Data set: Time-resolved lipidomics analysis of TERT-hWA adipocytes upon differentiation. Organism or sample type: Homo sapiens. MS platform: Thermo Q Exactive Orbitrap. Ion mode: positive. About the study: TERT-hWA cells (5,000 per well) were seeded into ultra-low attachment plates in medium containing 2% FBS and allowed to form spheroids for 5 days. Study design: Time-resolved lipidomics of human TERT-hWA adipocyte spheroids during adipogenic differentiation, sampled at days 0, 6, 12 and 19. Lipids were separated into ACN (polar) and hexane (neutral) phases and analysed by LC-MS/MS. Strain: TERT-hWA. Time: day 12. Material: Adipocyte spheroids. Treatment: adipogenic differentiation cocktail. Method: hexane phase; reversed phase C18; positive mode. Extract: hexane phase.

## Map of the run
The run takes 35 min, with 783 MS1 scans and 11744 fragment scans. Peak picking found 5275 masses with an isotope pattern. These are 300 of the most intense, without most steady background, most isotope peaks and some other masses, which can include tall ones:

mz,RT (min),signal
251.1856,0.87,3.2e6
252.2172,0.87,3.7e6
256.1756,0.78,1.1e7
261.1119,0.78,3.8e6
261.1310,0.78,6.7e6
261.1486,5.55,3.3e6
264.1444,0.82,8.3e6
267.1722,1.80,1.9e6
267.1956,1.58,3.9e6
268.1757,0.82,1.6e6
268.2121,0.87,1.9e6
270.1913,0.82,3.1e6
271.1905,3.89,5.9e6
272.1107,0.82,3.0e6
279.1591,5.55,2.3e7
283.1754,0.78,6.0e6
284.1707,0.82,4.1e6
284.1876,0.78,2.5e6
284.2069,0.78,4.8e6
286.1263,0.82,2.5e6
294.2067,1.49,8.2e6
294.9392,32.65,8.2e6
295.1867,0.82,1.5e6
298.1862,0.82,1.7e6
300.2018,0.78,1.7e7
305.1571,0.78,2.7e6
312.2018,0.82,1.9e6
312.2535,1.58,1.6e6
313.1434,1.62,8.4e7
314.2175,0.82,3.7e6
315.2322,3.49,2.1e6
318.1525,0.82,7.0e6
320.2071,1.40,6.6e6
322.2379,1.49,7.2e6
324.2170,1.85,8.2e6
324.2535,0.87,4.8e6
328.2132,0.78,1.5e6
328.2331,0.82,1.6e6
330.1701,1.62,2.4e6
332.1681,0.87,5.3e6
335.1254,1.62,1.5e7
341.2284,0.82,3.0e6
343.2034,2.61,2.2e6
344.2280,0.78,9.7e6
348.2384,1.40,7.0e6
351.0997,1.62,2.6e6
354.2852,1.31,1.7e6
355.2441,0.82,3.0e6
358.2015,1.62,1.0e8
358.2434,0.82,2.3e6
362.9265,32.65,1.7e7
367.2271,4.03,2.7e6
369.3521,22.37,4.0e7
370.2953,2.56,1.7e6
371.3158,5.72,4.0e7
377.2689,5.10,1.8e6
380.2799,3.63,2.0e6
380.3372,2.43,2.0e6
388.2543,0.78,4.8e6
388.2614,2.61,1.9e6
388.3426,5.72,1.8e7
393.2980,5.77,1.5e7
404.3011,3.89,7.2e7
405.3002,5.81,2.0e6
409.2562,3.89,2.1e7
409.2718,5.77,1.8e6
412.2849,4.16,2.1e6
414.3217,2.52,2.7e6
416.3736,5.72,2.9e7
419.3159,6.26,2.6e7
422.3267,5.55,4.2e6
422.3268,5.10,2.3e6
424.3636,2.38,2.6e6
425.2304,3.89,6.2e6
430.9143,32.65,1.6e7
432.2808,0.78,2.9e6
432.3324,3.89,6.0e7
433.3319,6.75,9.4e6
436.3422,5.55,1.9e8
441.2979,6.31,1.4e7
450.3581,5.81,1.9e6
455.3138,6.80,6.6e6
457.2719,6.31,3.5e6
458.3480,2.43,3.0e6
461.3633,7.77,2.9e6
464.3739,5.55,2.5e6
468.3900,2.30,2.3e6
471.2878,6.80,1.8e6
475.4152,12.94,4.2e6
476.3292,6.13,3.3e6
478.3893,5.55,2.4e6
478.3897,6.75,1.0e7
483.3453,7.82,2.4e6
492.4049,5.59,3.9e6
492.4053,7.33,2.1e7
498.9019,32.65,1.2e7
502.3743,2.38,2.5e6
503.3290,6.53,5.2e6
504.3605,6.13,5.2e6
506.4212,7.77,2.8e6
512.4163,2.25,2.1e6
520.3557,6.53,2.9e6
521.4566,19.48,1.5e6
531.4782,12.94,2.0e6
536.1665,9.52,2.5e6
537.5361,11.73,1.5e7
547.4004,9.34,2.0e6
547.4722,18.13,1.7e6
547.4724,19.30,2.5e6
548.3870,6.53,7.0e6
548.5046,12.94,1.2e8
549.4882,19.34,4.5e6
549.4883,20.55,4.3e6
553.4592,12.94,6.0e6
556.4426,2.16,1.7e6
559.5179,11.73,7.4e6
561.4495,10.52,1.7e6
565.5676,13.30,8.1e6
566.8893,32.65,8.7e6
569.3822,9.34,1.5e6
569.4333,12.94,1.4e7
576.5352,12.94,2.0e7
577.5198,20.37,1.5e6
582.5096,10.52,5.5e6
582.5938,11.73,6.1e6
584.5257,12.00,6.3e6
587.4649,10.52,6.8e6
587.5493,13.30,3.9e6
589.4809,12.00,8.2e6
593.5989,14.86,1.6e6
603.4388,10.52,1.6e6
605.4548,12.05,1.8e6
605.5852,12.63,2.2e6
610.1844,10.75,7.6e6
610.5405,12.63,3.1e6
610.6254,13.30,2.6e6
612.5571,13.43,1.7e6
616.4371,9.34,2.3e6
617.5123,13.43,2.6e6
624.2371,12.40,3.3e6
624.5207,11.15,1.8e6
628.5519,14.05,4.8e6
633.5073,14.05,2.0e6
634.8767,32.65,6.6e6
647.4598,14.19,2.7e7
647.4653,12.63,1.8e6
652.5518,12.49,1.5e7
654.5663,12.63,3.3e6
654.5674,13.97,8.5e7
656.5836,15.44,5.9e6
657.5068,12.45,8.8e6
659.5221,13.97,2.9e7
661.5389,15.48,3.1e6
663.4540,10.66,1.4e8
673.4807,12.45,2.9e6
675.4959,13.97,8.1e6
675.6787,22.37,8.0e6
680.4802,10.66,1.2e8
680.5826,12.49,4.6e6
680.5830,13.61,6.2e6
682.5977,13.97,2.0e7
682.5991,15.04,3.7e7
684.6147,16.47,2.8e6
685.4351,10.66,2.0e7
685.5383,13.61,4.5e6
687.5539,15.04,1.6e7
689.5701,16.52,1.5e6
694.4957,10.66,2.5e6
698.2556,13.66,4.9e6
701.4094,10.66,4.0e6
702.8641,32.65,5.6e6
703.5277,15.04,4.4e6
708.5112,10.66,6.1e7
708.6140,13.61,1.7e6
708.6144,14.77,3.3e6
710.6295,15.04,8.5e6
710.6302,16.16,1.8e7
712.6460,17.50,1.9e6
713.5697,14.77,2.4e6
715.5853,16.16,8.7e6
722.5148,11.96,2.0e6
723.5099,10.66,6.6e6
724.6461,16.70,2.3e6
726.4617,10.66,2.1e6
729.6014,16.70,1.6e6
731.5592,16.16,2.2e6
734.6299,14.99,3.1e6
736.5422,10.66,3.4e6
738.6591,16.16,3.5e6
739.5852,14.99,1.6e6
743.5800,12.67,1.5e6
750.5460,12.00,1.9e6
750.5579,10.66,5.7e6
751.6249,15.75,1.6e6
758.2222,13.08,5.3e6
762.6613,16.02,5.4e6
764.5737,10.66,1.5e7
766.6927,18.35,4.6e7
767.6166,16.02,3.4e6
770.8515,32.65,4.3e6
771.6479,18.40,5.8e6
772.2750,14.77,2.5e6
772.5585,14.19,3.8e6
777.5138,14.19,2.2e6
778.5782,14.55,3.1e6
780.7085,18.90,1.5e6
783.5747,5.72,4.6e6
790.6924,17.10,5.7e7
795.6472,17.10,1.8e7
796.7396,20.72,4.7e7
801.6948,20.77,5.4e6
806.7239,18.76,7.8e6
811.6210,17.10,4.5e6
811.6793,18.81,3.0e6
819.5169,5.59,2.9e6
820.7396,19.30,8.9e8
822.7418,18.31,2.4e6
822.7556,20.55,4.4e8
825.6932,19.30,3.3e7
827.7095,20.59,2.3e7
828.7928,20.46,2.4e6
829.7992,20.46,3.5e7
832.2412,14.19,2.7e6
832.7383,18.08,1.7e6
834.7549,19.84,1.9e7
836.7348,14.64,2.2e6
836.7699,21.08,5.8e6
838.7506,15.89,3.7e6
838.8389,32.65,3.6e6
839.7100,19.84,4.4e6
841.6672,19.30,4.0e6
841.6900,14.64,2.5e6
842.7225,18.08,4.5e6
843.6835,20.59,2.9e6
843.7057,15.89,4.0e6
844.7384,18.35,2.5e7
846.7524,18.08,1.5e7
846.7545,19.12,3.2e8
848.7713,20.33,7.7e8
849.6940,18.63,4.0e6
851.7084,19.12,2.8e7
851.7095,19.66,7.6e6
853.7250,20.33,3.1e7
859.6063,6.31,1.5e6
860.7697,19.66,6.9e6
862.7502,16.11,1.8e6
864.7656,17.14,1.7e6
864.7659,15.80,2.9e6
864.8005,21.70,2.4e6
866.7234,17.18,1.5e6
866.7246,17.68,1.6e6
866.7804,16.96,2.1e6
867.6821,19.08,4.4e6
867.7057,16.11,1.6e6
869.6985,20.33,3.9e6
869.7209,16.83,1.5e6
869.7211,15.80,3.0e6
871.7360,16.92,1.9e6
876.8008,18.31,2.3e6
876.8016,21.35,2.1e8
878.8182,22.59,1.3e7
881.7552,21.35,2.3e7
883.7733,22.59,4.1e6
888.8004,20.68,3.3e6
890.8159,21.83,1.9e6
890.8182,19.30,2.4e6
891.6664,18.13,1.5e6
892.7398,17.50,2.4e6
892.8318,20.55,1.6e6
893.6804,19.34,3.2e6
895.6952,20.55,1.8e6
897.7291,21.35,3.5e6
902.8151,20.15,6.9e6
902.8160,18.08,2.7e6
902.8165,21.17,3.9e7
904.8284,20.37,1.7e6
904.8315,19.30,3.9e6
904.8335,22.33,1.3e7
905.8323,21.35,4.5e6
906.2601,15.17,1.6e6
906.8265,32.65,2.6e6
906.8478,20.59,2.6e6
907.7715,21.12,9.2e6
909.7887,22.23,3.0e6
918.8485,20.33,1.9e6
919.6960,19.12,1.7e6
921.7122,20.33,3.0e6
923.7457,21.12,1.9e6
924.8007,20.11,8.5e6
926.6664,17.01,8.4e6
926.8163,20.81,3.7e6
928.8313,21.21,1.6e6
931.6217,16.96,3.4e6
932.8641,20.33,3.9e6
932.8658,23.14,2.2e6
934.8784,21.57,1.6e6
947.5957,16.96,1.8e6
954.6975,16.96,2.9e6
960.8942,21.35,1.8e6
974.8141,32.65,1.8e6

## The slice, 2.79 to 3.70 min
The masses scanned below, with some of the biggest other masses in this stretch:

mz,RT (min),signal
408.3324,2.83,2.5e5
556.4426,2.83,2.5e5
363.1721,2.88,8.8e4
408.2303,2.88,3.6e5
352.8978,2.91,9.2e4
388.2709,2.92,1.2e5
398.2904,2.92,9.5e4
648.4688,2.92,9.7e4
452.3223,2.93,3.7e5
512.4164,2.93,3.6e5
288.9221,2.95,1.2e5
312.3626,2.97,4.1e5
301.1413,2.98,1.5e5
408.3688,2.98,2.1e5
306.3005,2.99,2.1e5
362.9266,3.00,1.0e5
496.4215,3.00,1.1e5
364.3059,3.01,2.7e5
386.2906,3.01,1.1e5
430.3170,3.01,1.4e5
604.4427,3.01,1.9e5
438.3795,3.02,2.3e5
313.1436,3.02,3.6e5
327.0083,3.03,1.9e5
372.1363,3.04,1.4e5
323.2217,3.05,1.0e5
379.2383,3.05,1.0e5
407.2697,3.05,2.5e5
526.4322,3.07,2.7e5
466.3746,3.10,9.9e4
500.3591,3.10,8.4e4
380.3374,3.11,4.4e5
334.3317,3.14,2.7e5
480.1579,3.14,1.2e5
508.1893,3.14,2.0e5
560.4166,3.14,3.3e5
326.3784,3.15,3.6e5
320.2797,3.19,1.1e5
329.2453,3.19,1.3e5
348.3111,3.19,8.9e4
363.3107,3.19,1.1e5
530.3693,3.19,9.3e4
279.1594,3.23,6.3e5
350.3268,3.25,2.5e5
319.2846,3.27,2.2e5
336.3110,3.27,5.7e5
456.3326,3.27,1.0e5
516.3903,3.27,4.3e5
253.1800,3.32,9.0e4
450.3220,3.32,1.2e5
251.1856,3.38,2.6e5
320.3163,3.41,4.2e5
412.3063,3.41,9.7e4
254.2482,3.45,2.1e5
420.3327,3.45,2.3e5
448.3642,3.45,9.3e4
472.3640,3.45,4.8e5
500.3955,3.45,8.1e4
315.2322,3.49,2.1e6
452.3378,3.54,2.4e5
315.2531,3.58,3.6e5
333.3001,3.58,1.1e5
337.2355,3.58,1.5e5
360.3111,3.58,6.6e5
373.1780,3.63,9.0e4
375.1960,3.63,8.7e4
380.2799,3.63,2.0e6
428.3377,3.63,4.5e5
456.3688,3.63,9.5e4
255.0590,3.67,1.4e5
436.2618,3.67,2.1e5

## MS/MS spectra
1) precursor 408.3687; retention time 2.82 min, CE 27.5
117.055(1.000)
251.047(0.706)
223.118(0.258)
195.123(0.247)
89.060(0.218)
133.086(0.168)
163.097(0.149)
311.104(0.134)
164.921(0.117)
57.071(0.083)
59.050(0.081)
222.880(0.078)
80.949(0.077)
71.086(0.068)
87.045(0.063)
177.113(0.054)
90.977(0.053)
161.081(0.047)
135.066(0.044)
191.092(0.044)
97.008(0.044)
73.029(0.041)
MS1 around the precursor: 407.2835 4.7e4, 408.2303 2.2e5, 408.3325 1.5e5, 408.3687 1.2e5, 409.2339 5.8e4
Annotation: Best ion formula, uncertain: C22H50NO5+. This spectrum alone may not be enough to confirm it. The spectrum may be mixed.
Peak assignments: 195.123 = C8H19O5+; 163.097 = C7H15O4+; 161.081 = C7H13O4+; 135.066 = C5H11O4+; 117.055 = C5H9O3+; 87.045 = C4H7O2+; 73.029 = C3H5O2+; 71.086 = C5H11+; 59.050 = C3H7O+; 57.071 = C4H9+
Candidates for C22H46O5 [M+NH4]+, with the chance of each: 2-[2-[2-(2-tetradecoxyethoxy)ethoxy]ethoxy]ethanol, CCCCCCCCCCCCCCOCCOCCOCCOCCO (16%); not listed (84%)

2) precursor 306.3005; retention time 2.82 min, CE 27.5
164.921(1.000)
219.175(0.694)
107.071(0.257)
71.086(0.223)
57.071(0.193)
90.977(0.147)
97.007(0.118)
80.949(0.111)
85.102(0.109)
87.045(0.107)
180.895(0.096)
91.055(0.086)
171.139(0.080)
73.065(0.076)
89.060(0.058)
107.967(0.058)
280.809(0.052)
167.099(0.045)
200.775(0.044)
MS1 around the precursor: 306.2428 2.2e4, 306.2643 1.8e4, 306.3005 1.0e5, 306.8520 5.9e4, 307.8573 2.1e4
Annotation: Ion C17H40NO3+, likely [M+NH4]+ of C17H36O3; structure open. Some main peaks are unassigned, so the spectrum may be mixed.

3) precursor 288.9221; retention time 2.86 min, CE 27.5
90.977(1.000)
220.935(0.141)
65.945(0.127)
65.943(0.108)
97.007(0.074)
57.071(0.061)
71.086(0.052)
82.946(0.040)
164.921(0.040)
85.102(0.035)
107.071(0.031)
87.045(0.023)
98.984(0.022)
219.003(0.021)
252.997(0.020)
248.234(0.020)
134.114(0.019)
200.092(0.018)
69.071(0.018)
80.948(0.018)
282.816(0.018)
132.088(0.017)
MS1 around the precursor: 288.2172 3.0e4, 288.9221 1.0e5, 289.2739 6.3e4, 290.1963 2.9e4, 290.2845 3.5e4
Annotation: Fragments with one fitting formula: 71.086 C5H11+, 57.071 C4H9+. Formula: undetermined. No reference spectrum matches. The spectrum may be mixed.

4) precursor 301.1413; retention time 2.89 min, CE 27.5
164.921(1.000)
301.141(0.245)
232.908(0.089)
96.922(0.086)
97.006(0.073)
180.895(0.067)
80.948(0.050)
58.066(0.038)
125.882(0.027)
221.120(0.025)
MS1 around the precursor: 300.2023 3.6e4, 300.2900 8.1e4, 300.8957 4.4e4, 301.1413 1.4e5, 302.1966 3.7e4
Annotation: Composition C16H22NaO4+; not identified further. This ion alone may not settle the call. Some main peaks are unassigned, so the spectrum may be mixed.

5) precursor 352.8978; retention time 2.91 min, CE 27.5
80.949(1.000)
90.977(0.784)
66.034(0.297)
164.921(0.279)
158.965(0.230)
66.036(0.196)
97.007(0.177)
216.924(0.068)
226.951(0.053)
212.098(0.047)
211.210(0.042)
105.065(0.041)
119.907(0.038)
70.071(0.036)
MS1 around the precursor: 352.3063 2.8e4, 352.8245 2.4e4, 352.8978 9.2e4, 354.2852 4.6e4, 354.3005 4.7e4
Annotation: Likely inorganic or metal-containing ion.

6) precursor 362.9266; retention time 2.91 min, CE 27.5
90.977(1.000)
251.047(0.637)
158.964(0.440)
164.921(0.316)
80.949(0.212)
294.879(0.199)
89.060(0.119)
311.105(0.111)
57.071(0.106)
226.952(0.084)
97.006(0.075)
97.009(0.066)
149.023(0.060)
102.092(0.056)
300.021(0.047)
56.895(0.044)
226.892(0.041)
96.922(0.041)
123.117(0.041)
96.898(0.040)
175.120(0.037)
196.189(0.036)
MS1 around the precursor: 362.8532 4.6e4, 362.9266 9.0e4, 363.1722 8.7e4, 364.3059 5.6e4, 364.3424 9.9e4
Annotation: Likely salt cluster ion. A better scan would help confirm this. The spectrum may be mixed.

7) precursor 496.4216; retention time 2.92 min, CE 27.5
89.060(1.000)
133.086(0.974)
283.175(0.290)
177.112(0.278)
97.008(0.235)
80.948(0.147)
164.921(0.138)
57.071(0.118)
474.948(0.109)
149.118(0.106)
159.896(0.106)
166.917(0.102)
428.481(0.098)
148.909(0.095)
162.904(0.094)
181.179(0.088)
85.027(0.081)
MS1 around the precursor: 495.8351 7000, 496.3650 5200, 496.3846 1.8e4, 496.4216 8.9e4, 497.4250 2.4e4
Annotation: Ion C26H58NO7+, likely [M+NH4]+ of C26H54O7; structure open.
Peak assignments: 283.175 = C12H27O7+; 149.118 = C7H17O3+; 57.071 = C4H9+

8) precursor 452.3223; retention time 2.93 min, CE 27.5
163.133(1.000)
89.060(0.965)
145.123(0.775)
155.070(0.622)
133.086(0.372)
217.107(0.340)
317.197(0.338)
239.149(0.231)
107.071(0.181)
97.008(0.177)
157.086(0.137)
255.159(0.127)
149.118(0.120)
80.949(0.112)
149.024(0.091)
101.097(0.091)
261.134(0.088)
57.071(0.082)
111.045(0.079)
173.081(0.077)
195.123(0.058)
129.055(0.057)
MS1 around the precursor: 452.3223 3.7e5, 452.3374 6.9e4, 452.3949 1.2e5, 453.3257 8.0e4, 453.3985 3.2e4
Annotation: Likely Bis[2-(2-butoxyethoxy)ethyl] hexandioate, CCCCOCCOCCOC(=O)CCCCC(=O)OCCOCCOCCCC (C22H42O8, [M+NH4]+).
Peak assignments: 239.149 = C10H23O6+; 217.107 = C10H17O5+; 195.123 = C8H19O5+; 173.081 = C8H13O4+; 163.133 = C8H19O3+ (*OCCOCCOCCCC); 157.086 = C8H13O3+; 155.070 = C8H11O3+; 149.118 = C7H17O3+; 149.024 = C8H5O3+; 145.123 = C8H17O2+ (*CCOCCOCCCC); 133.086 = C6H13O3+; 129.055 = C6H9O3+; 111.045 = C6H7O2+; 107.071 = C4H11O3+; 101.097 = C6H13O+ (*CCOCCCC); 89.060 = C4H9O2+; 57.071 = C4H9+ (*CCCC)
Candidates for C22H42O8 [M+NH4]+, with the chance of each: Bis[2-(2-butoxyethoxy)ethyl] hexandioate, CCCCOCCOCCOC(=O)CCCCC(=O)OCCOCCOCCCC (71%); not listed (29%)

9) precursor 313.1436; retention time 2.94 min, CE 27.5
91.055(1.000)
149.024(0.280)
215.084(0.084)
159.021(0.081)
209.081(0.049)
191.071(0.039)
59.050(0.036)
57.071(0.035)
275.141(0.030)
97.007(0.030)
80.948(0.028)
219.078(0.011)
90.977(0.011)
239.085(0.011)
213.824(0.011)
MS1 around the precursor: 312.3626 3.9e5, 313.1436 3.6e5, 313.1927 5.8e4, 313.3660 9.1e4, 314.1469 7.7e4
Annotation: Likely Benzyl butyl phthalate, CCCCOC(=O)c1ccccc1C(=O)OCc1ccccc1 or a close isomer (C19H20O4, [M+H]+). Class: Benzene and substituted derivatives.
Peak assignments: 209.081 = C11H13O4+ (loss of C8H8); 149.024 = C8H5O3+ (loss of C11H16O); 91.055 = C7H7+

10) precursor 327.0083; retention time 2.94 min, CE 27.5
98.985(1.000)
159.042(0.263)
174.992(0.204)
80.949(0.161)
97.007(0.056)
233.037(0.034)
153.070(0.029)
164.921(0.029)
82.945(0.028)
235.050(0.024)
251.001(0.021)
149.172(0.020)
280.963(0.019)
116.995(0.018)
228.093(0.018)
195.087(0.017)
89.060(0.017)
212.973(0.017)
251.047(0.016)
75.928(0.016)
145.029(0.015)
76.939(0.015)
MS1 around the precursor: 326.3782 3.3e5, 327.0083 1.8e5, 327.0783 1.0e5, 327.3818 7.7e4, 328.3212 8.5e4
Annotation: Best ion formula, uncertain: C9H19Cl3O4P+. The spectrum may be mixed.

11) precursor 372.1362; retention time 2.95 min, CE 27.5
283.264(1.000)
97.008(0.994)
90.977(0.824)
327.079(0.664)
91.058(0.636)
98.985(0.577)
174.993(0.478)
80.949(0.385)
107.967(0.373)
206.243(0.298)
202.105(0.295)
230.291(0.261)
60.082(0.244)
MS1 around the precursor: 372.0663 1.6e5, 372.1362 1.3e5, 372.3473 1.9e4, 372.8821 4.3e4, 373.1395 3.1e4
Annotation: Precursor loses C2H7N to 327.079. Fragments with one fitting formula: 60.082 C3H10N+. Formula: undetermined. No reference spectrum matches. The spectrum may be mixed.

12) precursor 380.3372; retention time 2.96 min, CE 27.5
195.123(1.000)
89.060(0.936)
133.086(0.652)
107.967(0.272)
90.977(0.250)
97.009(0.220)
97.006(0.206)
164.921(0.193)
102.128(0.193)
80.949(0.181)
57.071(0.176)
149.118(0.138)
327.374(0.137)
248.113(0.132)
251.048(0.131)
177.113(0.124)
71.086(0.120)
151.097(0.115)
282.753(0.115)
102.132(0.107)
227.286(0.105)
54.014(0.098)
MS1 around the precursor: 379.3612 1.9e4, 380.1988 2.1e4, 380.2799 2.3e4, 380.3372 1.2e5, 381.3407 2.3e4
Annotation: [M+NH4]+ of C20H42O5; a weak lead is 3,6,9,12-Tetraoxatetracosan-1-ol, CCCCCCCCCCCCOCCOCCOCCOCCO or something close to it. Class: Organooxygen compounds.
Peak assignments: 195.123 = C8H19O5+ (loss of C12H27N); 151.097 = C6H15O4+; 149.118 = C7H17O3+; 71.086 = C5H11+; 57.071 = C4H9+

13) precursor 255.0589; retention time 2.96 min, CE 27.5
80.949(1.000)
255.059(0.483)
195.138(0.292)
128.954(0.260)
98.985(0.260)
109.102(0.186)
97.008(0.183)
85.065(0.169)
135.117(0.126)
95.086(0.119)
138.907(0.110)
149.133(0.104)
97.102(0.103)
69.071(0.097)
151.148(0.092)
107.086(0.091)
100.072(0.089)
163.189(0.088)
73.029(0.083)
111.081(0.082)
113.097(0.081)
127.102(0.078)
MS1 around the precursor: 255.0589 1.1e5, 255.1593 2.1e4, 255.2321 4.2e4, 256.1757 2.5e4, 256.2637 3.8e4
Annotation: Fragments with one fitting formula: 73.029 C3H5O2+. Formula: undetermined. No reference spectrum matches.

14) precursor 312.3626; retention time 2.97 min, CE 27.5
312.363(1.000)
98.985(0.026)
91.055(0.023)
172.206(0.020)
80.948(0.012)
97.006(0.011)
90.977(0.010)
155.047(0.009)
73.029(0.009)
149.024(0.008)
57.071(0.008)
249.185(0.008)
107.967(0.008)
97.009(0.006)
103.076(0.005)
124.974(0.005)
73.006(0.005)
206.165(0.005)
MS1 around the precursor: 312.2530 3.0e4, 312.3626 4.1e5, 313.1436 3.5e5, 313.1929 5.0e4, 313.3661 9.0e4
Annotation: Best ion formula, uncertain: C21H46N+. This spectrum alone may not be enough to confirm it.

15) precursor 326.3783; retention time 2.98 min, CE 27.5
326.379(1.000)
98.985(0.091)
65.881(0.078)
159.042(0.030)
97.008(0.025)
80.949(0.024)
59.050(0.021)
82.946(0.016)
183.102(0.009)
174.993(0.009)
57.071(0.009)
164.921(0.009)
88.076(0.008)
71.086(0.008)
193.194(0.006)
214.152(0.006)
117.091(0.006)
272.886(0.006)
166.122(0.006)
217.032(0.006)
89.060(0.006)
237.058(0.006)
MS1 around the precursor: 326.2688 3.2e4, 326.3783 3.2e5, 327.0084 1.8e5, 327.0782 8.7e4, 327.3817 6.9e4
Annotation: Best ion formula, uncertain: C22H48N+. This spectrum alone may not be enough to confirm it.

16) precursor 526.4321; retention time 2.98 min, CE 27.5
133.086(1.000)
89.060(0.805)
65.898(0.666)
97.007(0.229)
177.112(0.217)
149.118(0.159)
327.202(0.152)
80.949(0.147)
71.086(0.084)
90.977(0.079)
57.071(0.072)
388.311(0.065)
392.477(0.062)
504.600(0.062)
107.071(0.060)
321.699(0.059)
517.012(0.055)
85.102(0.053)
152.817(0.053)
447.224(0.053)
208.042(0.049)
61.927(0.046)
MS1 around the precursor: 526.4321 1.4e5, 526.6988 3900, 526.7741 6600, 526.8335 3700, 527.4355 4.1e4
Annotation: Ion C27H60NO8+, likely [M+NH4]+ of C27H56O8; structure open. Class: Organooxygen compounds.
Peak assignments: 327.202 = C14H31O8+ (loss of C13H29N); 149.118 = C7H17O3+; 107.071 = C4H11O3+; 85.102 = C6H13+; 71.086 = C5H11+; 57.071 = C4H9+
Candidates for C27H56O8 [M+NH4]+, with the chance of each: CCCCCCCCCCCCCOCCOCCOCCOCCOCCOCCOCCO (26%); CC(C)CCCCCCCCCCOCCOCCOCCOCCOCCOCCOCCO (7%); CCCCCCCCCCCC(C)OCCOCCOCCOCCOCCOCCOCCO (in silico) (4%); not listed (63%)

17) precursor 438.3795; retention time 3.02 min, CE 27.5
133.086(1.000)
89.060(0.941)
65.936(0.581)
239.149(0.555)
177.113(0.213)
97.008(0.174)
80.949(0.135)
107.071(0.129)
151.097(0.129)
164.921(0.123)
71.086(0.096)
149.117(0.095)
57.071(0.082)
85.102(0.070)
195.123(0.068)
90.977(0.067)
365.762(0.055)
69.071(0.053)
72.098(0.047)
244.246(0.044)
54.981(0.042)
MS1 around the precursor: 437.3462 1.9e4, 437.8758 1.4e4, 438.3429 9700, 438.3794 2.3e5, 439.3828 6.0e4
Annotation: Ion C23H52NO6+, likely [M+NH4]+ of C23H48O6; structure open. Class: Organooxygen compounds.
Peak assignments: 239.149 = C10H23O6+ (loss of C13H29N); 195.123 = C8H19O5+; 151.097 = C6H15O4+; 149.117 = C7H17O3+; 107.071 = C4H11O3+; 85.102 = C6H13+; 71.086 = C5H11+; 69.071 = C5H9+; 57.071 = C4H9+

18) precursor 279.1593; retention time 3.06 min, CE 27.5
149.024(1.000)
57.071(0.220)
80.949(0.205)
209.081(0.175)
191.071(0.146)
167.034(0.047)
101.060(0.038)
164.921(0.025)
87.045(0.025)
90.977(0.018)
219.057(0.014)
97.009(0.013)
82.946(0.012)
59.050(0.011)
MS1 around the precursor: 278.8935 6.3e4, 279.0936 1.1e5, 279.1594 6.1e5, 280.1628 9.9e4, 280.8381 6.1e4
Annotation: Ion C16H23O4+, likely [M+H]+ of C16H22O4; structure open. Class: Benzene and substituted derivatives.
Peak assignments: 209.081 = C11H13O4+ (loss of C5H10); 191.071 = C11H11O3+ (loss of C5H12O); 167.034 = C8H7O4+ (loss of C8H16); 149.024 = C8H5O3+ (loss of C8H18O); 57.071 = C4H9+
Candidates for C16H22O4 [M+H]+, with the chance of each: 2-O-pentan-2-yl 1-O-propyl benzene-1,2-dicarboxylate, CCCOC(=O)c1ccccc1C(=O)OC(C)CCC (6%); Dibutyl phthalate, CCCCOC(=O)c1ccccc1C(=O)OCCCC (4%); Diisobutyl phthalate, CC(C)COC(=O)c1ccccc1C(=O)OCC(C)C (3%); not listed (87%)

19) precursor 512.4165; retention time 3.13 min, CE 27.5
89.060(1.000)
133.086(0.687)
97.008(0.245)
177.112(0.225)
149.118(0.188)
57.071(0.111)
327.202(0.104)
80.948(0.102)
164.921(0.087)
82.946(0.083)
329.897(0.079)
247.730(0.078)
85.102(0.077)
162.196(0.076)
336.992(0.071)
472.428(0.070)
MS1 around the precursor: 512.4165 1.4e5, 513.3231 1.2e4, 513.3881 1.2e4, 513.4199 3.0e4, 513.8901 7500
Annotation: Ion C26H58NO8+, likely [M+NH4]+ of C26H54O8; structure open. Class: Organooxygen compounds.
Peak assignments: 327.202 = C14H31O8+ (loss of C12H27N); 177.112 = C8H17O4+; 149.118 = C7H17O3+; 133.086 = C6H13O3+; 89.060 = C4H9O2+; 85.102 = C6H13+; 57.071 = C4H9+
Candidates for C26H54O8 [M+NH4]+, with the chance of each: Dodecylheptaglycol, CCCCCCCCCCCCOCCOCCOCCOCCOCCOCCOCCO (32%); CCCCCCCCCCC(C)OCCOCCOCCOCCOCCOCCOCCO (in silico) (4%); not listed (64%)

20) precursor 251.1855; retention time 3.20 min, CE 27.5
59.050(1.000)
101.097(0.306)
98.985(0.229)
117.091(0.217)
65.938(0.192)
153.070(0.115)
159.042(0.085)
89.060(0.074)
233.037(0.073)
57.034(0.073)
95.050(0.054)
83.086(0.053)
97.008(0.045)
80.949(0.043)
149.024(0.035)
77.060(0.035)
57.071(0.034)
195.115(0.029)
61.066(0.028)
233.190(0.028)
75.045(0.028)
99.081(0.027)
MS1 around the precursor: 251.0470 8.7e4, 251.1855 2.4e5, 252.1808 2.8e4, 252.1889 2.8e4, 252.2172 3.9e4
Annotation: Ion C12H27O5+, likely [M+H]+ of C12H26O5; structure open. Class: Organooxygen compounds.
Peak assignments: 117.091 = C6H13O2+ (loss of C6H14O3); 101.097 = C6H13O+ (loss of C6H14O4); 95.050 = C6H7O+; 89.060 = C4H9O2+ (loss of C8H18O3); 83.086 = C6H11+; 59.050 = C3H7O+ (loss of C9H20O4); 57.034 = C3H5O+
Candidates for C12H26O5 [M+H]+, with the chance of each: Tetrapropylene glycol, CC(O)COC(C)COC(C)COC(C)CO (31%); 1-[2-[2-(2-hydroxypropoxy)propoxy]propoxy]propan-2-ol, CC(O)COCC(C)OCC(C)OCC(C)O (6%); 3-[3-[3-(3-hydroxypropoxy)propoxy]propoxy]propan-1-ol, OCCCOCCCOCCCOCCCO (5%); CC(O)COC(C)COCC(C)OCC(C)O (3%); not listed (55%)

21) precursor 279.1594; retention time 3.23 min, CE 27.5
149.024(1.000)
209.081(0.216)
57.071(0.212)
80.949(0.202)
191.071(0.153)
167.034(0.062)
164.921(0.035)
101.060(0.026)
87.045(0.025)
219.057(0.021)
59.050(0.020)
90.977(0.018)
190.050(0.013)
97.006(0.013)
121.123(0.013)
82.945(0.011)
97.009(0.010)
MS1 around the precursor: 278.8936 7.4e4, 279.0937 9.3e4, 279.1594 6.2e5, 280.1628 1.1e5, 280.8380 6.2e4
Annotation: Ion C16H23O4+, likely [M+H]+ of C16H22O4; structure open. Class: Benzene and substituted derivatives.
Peak assignments: 209.081 = C11H13O4+ (loss of C5H10); 191.071 = C11H11O3+ (loss of C5H12O); 167.034 = C8H7O4+ (loss of C8H16); 149.024 = C8H5O3+ (loss of C8H18O); 57.071 = C4H9+
Candidates for C16H22O4 [M+H]+, with the chance of each: 2-O-pentan-2-yl 1-O-propyl benzene-1,2-dicarboxylate, CCCOC(=O)c1ccccc1C(=O)OC(C)CCC (6%); Dibutyl phthalate, CCCCOC(=O)c1ccccc1C(=O)OCCCC (4%); Diisobutyl phthalate, CC(C)COC(=O)c1ccccc1C(=O)OCC(C)C (3%); not listed (87%)

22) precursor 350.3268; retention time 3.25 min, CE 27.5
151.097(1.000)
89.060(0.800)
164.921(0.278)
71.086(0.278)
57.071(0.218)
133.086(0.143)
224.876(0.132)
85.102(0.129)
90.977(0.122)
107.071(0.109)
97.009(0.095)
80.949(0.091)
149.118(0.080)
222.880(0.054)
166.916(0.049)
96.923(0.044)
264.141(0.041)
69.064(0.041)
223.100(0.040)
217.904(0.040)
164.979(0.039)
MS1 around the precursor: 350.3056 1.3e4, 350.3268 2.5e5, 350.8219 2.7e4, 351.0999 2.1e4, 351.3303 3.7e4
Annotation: Ion C19H44NO4+, likely [M+NH4]+ of C19H40O4; structure open. Class: Organooxygen compounds.
Peak assignments: 151.097 = C6H15O4+ (loss of C13H29N); 149.118 = C7H17O3+; 107.071 = C4H11O3+; 85.102 = C6H13+; 71.086 = C5H11+; 57.071 = C4H9+
Candidates for C19H40O4 [M+NH4]+, with the chance of each: 2-[2-(2-tridecoxyethoxy)ethoxy]ethanol, CCCCCCCCCCCCCOCCOCCOCCO (49%); 2-[2-(2-tridecan-2-yloxyethoxy)ethoxy]ethanol, CCCCCCCCCCCC(C)OCCOCCOCCO (5%); not listed (46%)

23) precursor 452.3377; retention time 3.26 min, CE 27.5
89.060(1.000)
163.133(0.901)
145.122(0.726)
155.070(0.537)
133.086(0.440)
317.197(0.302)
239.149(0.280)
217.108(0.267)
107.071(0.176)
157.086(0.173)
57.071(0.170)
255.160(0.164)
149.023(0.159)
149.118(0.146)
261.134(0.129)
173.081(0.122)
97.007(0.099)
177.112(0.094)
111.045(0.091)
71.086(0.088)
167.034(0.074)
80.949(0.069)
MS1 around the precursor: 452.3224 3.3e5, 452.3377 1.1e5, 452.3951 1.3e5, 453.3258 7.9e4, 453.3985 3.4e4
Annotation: Best ion formula, uncertain: C26H46NO5+. This spectrum alone may not be enough to confirm it. The spectrum may be mixed.
Peak assignments: 255.160 = C14H23O4+ (loss of C12H23NO); 217.108 = C10H17O5+; 173.081 = C8H13O4+; 167.034 = C8H7O4+; 163.133 = C8H19O3+; 157.086 = C8H13O3+; 155.070 = C8H11O3+; 149.118 = C7H17O3+; 149.023 = C8H5O3+; 145.122 = C8H17O2+; 111.045 = C6H7O2+; 107.071 = C4H11O3+; 71.086 = C5H11+; 57.071 = C4H9+
Candidates for C26H42O5 [M+NH4]+, with the chance of each: CC(C)C1=CC2=C(CC1)C1(C)CCCC(C)(C(=O)OCCOCCOCCO)C1CC2 (21%); C=CC1(C)CCC2C(=CCC3C(C)(C(=O)OCCOCCOCCO)CCCC23C)C1 (9%); not listed (70%)

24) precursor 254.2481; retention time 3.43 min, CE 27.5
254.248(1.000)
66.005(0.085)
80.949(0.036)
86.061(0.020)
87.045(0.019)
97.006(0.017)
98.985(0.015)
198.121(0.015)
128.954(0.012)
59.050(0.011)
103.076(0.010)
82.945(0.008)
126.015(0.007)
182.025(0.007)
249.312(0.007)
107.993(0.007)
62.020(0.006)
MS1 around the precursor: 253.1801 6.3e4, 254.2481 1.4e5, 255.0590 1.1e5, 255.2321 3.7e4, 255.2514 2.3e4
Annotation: Fragments with one fitting formula: 86.061 C4H8NO+, 59.050 C3H7O+. Formula: undetermined. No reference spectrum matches.

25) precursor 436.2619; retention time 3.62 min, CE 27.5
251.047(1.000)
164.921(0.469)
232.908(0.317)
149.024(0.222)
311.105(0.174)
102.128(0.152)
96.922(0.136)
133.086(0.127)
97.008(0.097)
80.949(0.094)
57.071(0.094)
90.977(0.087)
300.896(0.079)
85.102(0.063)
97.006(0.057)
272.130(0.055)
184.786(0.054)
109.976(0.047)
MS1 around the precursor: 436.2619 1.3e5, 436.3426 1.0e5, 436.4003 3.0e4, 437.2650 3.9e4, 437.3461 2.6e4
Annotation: Fragments with one fitting formula: 102.128 C6H16N+, 85.102 C6H13+, 57.071 C4H9+. Formula: undetermined. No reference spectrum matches. The spectrum may be mixed.

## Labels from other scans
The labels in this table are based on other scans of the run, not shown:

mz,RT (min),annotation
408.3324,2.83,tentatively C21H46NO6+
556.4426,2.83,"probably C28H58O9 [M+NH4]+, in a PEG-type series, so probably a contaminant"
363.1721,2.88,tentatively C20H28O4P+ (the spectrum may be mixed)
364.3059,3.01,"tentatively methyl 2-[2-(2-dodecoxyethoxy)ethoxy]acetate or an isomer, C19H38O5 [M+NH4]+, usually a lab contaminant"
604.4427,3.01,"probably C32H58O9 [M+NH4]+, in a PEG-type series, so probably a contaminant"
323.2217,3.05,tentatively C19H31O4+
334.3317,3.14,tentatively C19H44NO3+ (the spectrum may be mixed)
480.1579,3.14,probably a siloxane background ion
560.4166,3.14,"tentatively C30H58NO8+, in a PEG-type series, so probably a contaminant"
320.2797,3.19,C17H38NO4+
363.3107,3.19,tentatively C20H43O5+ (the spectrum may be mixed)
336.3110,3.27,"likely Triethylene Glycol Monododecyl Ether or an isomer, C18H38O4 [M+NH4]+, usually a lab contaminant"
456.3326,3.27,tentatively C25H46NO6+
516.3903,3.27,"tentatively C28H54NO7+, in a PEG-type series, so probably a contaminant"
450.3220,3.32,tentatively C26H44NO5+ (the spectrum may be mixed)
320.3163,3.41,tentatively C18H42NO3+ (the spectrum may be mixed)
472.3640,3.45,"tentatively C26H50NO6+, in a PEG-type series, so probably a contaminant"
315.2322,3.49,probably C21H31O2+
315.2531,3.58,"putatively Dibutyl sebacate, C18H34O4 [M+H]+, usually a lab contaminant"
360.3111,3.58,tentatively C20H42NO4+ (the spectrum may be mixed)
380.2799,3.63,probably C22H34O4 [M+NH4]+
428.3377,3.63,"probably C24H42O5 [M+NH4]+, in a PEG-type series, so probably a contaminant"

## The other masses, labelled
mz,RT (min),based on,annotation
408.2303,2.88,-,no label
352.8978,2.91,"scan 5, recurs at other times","probably an inorganic or metal-containing ion (perhaps background, or a peak's tail)"
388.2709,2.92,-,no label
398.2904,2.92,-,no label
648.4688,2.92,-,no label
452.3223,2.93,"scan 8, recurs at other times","likely Bis[2-(2-butoxyethoxy)ethyl] hexandioate, C22H42O8 [M+NH4]+, usually a lab contaminant (perhaps background, or a peak's tail)"
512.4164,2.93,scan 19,probably C26H54O8 [M+NH4]+
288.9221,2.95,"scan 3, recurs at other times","no label (perhaps background, or a peak's tail)"
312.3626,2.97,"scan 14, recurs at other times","tentatively C21H46N+ (perhaps background, or a peak's tail)"
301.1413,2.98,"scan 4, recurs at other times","probably C16H22NaO4+ (the spectrum may be mixed) (perhaps background, or a peak's tail)"
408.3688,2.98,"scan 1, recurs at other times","tentatively C22H50NO5+ (the spectrum may be mixed) (perhaps background, or a peak's tail)"
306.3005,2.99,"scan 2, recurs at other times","probably C17H36O3 [M+NH4]+ (the spectrum may be mixed) (perhaps background, or a peak's tail)"
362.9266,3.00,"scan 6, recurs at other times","probably a salt cluster ion (perhaps background, or a peak's tail)"
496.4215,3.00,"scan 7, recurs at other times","probably C26H54O7 [M+NH4]+ (perhaps background, or a peak's tail)"
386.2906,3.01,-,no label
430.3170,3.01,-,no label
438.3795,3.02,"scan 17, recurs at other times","probably C23H48O6 [M+NH4]+ (perhaps background, or a peak's tail)"
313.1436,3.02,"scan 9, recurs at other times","likely Benzyl butyl phthalate or an isomer, C19H20O4 [M+H]+, usually a lab contaminant (perhaps background, or a peak's tail)"
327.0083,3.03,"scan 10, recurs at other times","tentatively C9H19Cl3O4P+ (the spectrum may be mixed) (perhaps background, or a peak's tail)"
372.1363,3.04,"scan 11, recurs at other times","no label (perhaps background, or a peak's tail)"
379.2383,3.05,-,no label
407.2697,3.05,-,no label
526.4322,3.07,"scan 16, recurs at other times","probably C27H56O8 [M+NH4]+ (perhaps background, or a peak's tail)"
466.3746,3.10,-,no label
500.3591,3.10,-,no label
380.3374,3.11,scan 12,"tentatively 3,6,9,12-Tetraoxatetracosan-1-ol or an isomer, C20H42O5 [M+NH4]+, usually a lab contaminant"
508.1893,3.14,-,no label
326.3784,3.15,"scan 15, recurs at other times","tentatively C22H48N+ (perhaps background, or a peak's tail)"
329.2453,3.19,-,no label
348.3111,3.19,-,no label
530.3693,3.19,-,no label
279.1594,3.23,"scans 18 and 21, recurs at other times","probably C16H22O4 [M+H]+ (perhaps background, or a peak's tail)"
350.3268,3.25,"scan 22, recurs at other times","probably C19H40O4 [M+NH4]+ (perhaps background, or a peak's tail)"
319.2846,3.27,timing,"probably [M+H]+ of the molecule that gives 336.3110 (likely Triethylene Glycol Monododecyl Ether or an isomer), usually a lab contaminant"
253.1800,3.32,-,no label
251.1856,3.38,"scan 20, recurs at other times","probably C12H26O5 [M+H]+ (perhaps background, or a peak's tail)"
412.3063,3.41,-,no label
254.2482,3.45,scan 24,no label
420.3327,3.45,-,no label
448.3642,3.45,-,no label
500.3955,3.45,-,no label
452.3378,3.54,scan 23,tentatively C26H46NO5+ (the spectrum may be mixed)
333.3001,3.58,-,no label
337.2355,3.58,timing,"probably [M+Na]+ of the molecule that gives 315.2531 (putatively Dibutyl sebacate), usually a lab contaminant"
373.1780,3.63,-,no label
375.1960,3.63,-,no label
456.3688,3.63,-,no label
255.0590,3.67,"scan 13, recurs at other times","no label (perhaps background, or a peak's tail)"
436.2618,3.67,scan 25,no label

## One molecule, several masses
- At 3.27 min, 2 masses probably come from one molecule, likely Triethylene Glycol Monododecyl Ether or an isomer (C18H38O4), usually a lab contaminant: 336.3110 [M+NH4]+ and 319.2846 [M+H]+.
- At 3.58 min, 2 masses probably come from one molecule, putatively Dibutyl sebacate (C18H34O4), usually a lab contaminant: 315.2531 [M+H]+ and 337.2355 [M+Na]+.